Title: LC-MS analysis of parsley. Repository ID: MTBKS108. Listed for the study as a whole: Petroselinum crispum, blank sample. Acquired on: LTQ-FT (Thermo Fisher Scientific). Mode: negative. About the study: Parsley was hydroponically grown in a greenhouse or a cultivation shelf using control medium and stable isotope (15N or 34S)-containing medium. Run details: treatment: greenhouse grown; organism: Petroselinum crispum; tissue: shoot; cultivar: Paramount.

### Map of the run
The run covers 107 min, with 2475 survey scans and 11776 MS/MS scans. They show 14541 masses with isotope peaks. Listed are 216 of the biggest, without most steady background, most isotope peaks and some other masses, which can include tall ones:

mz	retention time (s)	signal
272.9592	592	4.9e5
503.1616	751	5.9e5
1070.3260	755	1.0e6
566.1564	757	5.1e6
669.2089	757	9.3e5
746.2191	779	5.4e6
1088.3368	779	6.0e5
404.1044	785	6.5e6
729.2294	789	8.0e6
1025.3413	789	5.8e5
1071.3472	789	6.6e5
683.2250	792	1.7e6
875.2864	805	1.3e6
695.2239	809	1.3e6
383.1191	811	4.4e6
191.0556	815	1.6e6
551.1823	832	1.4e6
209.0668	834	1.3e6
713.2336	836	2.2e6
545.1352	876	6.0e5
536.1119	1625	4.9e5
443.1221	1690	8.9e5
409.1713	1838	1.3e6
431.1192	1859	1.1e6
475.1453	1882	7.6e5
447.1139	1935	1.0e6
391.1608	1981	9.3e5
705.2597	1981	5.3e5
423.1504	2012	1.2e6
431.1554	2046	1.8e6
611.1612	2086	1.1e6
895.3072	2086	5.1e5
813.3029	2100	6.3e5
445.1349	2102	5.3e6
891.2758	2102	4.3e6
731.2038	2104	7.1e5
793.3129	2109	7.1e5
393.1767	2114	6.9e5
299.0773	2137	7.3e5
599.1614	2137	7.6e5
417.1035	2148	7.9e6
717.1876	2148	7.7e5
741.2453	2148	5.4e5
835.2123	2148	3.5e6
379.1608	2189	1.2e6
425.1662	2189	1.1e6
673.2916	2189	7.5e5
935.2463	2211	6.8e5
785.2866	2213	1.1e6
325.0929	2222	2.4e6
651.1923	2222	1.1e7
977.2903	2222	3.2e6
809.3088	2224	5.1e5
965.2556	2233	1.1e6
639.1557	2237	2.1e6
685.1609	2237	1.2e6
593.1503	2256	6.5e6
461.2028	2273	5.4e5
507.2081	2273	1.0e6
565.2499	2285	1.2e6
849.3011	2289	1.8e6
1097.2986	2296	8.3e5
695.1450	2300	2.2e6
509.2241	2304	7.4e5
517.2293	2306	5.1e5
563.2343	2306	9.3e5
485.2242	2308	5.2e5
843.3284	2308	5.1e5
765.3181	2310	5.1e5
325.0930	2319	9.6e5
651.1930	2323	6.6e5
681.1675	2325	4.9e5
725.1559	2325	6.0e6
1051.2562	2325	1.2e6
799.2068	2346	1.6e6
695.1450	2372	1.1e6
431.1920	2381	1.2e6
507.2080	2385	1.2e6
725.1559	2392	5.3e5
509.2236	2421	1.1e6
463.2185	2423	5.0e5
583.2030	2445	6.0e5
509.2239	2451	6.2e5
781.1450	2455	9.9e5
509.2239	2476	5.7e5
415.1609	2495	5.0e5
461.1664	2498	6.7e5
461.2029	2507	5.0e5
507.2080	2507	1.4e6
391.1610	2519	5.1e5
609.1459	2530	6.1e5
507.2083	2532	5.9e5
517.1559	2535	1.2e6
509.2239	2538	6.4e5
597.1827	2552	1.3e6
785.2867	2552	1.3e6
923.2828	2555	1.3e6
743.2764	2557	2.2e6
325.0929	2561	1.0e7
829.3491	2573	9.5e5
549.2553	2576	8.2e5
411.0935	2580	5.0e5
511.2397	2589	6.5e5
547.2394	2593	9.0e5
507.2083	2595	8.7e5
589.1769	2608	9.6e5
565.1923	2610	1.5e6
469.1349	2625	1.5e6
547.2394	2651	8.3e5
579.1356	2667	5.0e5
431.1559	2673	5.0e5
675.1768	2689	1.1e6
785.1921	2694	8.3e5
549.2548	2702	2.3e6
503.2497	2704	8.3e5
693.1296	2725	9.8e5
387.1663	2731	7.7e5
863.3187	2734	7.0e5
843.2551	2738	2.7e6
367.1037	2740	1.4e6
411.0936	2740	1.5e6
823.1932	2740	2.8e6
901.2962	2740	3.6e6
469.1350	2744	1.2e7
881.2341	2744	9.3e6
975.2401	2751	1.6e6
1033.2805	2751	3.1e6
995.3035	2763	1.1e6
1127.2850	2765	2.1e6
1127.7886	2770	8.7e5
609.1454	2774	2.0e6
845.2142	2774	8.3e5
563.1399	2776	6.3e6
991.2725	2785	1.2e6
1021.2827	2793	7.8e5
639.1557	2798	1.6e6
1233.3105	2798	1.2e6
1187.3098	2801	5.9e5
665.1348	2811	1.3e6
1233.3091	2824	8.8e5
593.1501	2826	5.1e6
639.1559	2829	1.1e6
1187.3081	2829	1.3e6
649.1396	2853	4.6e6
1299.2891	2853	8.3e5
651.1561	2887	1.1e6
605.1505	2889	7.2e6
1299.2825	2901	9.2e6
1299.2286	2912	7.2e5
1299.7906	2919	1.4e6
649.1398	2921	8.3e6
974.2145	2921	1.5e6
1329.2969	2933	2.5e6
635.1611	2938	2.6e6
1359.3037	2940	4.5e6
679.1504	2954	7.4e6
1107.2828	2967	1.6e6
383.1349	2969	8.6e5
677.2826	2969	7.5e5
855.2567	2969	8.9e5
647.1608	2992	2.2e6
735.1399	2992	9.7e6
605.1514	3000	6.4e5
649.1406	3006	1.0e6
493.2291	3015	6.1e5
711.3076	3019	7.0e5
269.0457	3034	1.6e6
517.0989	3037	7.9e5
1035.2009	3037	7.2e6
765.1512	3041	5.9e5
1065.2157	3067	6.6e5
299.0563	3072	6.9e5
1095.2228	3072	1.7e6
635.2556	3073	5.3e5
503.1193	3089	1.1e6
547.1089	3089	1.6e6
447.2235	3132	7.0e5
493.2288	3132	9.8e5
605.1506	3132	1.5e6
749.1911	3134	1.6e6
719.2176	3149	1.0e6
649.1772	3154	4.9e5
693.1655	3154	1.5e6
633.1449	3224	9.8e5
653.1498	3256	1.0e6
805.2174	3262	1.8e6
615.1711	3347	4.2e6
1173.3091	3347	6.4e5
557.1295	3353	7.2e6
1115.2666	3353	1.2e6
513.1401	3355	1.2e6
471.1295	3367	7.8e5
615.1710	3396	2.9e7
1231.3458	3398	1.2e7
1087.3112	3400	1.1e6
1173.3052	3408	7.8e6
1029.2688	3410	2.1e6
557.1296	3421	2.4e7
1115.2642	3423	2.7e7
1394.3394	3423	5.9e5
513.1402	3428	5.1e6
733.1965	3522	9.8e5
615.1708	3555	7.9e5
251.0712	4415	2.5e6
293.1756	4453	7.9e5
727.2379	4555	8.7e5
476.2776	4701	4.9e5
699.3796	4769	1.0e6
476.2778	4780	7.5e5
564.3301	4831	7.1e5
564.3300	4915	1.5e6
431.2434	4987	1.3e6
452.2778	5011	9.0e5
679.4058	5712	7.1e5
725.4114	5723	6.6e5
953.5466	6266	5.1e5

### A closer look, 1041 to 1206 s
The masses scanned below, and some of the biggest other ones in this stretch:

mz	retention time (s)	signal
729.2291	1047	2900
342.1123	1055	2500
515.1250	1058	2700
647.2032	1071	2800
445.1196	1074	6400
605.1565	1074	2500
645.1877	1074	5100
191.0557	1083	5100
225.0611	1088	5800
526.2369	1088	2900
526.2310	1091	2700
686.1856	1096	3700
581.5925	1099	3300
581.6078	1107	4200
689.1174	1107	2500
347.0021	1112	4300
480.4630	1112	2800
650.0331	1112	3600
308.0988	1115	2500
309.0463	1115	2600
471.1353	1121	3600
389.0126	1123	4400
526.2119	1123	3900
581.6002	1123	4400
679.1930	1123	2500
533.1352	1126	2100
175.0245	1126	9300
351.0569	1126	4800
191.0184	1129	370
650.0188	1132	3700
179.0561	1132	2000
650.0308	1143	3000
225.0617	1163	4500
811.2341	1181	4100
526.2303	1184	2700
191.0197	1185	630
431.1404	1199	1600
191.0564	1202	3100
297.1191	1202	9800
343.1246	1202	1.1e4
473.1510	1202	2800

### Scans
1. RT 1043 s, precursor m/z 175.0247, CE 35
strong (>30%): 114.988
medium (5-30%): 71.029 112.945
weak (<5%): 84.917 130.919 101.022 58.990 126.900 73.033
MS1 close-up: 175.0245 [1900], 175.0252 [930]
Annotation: Tentative composition C6H7O6-. This scan alone may not settle the call. Much of the strong signal is not assigned to this ion.

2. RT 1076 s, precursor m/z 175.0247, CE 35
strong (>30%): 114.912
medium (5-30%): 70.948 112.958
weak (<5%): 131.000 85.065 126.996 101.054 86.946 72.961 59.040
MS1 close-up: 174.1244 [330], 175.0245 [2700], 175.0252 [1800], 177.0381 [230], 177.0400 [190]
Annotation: Tentative composition C6H7O6-. This scan alone may not settle the call. Much of the strong signal is not assigned to this ion.

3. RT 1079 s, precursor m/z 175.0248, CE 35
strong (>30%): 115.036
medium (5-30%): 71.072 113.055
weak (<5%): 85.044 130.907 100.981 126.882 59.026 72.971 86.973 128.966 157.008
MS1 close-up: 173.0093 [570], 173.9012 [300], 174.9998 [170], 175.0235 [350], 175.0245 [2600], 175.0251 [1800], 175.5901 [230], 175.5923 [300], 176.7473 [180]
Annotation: Tentative composition C6H7O6-. This scan alone may not settle the call. Much of the strong signal is not assigned to this ion. The spectrum may be mixed.

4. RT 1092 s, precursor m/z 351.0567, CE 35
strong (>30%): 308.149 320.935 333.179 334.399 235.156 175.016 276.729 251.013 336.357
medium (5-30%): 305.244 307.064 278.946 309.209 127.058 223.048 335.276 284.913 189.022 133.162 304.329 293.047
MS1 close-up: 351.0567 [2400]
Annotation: Tentative composition C12H15O12-. This ion alone may not settle the call. Much of the strong signal is not assigned to this ion.

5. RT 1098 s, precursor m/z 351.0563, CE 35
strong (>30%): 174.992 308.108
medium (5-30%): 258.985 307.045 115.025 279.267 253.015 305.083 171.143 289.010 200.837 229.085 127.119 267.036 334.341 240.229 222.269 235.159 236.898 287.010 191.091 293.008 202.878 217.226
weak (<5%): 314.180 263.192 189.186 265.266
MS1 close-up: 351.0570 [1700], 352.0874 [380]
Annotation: Tentative composition C12H15O12-. This ion alone may not settle the call. Much of the strong signal is not assigned to this ion.

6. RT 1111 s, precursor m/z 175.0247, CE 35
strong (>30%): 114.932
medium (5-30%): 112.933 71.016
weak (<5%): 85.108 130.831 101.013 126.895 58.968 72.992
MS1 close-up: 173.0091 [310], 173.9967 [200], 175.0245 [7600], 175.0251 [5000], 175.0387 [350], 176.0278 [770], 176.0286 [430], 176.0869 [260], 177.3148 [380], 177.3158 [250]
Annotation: Tentative composition C6H7O6-. This scan alone may not settle the call. Much of the strong signal is not assigned to this ion.

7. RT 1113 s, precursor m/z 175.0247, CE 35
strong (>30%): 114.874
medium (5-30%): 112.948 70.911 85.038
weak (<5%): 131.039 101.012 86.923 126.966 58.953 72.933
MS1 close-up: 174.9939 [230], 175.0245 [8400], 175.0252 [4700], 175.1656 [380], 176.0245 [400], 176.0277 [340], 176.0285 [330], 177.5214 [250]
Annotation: Tentative composition C6H7O6-. This scan alone may not settle the call. Much of the strong signal is not assigned to this ion.

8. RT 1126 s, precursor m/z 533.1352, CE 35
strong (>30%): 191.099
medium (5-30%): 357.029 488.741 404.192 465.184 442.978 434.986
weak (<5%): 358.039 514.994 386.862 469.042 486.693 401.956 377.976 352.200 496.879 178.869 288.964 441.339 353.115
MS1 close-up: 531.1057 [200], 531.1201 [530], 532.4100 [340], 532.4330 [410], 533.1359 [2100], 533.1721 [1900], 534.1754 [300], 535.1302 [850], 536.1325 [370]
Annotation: Tentative composition C18H29O18-. This scan alone may not settle the call. Much of the strong signal is not assigned to this ion. The spectrum may be mixed.

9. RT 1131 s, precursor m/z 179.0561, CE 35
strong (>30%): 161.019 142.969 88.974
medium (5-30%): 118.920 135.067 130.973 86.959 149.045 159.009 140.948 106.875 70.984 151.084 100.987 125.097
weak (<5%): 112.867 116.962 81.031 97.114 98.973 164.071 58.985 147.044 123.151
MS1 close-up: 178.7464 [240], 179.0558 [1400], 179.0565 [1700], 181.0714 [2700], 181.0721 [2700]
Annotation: Tentative composition C6H11O6-. Much of the strong signal is not assigned to this ion.

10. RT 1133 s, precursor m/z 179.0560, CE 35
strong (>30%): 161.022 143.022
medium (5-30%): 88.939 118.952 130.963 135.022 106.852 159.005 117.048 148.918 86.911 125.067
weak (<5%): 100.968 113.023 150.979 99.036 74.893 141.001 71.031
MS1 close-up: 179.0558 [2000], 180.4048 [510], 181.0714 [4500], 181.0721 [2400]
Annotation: Tentative composition C6H11O6-. This scan alone may not settle the call. Much of the strong signal is not assigned to this ion.

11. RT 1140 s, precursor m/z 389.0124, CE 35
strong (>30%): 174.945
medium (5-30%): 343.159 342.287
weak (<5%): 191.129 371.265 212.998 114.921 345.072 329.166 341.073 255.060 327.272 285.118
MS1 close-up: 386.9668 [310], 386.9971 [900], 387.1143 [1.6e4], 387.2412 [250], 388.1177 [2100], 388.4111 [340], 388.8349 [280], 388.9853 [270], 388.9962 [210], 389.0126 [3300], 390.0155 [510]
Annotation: Formula candidates: C15H15Cl2N2O4S-, score 0.10.

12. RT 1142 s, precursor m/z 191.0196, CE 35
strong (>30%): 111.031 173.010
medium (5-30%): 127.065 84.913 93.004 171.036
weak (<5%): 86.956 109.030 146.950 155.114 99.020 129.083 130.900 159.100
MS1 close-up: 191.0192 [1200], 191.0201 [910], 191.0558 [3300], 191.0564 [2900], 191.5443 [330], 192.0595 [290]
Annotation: The ion is C6H7O7-. The spectrum may be mixed.

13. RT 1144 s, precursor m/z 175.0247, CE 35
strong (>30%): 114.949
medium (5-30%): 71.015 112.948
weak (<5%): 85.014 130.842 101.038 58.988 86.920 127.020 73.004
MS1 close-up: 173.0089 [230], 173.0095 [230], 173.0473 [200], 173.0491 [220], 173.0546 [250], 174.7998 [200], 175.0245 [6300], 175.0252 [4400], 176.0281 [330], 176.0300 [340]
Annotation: Tentative composition C6H7O6-. Much of the strong signal is not assigned to this ion.

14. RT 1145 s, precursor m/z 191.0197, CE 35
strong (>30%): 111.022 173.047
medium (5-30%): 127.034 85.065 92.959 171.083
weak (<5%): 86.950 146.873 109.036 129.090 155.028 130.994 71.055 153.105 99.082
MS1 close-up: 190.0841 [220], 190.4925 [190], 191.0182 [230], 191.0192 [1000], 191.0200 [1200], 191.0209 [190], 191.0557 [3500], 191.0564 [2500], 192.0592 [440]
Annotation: Tentative composition C6H7O7-. This scan alone may not settle the call. Much of the strong signal is not assigned to this ion. The spectrum may be mixed.

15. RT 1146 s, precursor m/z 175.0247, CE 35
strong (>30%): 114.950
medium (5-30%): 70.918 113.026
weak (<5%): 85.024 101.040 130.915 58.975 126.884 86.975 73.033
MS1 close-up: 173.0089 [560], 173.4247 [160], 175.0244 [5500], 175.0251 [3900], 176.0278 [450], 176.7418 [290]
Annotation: Tentative composition C6H7O6-. Much of the strong signal is not assigned to this ion.

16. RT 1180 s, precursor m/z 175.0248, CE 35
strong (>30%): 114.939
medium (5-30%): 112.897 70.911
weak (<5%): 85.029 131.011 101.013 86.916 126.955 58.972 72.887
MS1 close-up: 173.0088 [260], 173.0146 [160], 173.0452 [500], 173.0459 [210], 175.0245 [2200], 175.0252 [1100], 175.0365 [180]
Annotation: Tentative composition C6H7O6-. Much of the strong signal is not assigned to this ion.

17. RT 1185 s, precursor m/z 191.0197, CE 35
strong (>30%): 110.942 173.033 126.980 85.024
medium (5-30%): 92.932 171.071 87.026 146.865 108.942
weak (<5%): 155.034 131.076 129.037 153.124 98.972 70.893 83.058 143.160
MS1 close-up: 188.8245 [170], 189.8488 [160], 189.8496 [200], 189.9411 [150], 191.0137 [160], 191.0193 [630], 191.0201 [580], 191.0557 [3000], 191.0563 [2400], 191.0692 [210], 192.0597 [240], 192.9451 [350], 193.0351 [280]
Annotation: Tentative composition C6H7O7-. This scan alone may not settle the call. Much of the strong signal is not assigned to this ion. The spectrum may be mixed.

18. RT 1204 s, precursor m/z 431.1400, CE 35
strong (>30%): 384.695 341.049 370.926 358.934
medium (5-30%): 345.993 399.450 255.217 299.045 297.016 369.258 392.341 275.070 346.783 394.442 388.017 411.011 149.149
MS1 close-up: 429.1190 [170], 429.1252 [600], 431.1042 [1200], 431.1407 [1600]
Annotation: Tentative composition C20H21ClFN6O2-. Much of the strong signal is not assigned to this ion.

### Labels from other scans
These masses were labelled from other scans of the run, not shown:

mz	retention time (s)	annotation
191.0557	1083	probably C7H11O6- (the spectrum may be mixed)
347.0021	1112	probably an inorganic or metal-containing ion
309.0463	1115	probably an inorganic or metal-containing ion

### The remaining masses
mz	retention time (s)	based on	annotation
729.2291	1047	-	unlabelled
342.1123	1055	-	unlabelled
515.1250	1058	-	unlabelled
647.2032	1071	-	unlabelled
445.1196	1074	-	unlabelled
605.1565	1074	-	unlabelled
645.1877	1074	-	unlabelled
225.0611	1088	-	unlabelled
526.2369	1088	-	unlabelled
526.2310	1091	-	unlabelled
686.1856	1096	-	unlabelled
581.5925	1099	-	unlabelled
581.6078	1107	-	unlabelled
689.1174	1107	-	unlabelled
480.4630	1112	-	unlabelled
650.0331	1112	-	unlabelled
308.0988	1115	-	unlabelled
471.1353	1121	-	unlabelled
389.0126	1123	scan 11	unlabelled
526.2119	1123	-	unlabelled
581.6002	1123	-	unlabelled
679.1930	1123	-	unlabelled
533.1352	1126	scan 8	tentatively C18H29O18- (the spectrum may be mixed)
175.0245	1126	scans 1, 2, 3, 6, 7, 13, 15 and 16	tentatively C6H7O6- (the spectrum may be mixed)
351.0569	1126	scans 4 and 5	tentatively C12H15O12- (the spectrum may be mixed)
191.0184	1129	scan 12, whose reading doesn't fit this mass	unlabelled
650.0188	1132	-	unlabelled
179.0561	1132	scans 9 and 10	tentatively C6H11O6- (the spectrum may be mixed)
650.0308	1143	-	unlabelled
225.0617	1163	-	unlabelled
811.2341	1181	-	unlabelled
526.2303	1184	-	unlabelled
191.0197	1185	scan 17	tentatively C6H7O7- (the spectrum may be mixed)
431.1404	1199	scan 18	tentatively C20H21ClFN6O2- (the spectrum may be mixed)
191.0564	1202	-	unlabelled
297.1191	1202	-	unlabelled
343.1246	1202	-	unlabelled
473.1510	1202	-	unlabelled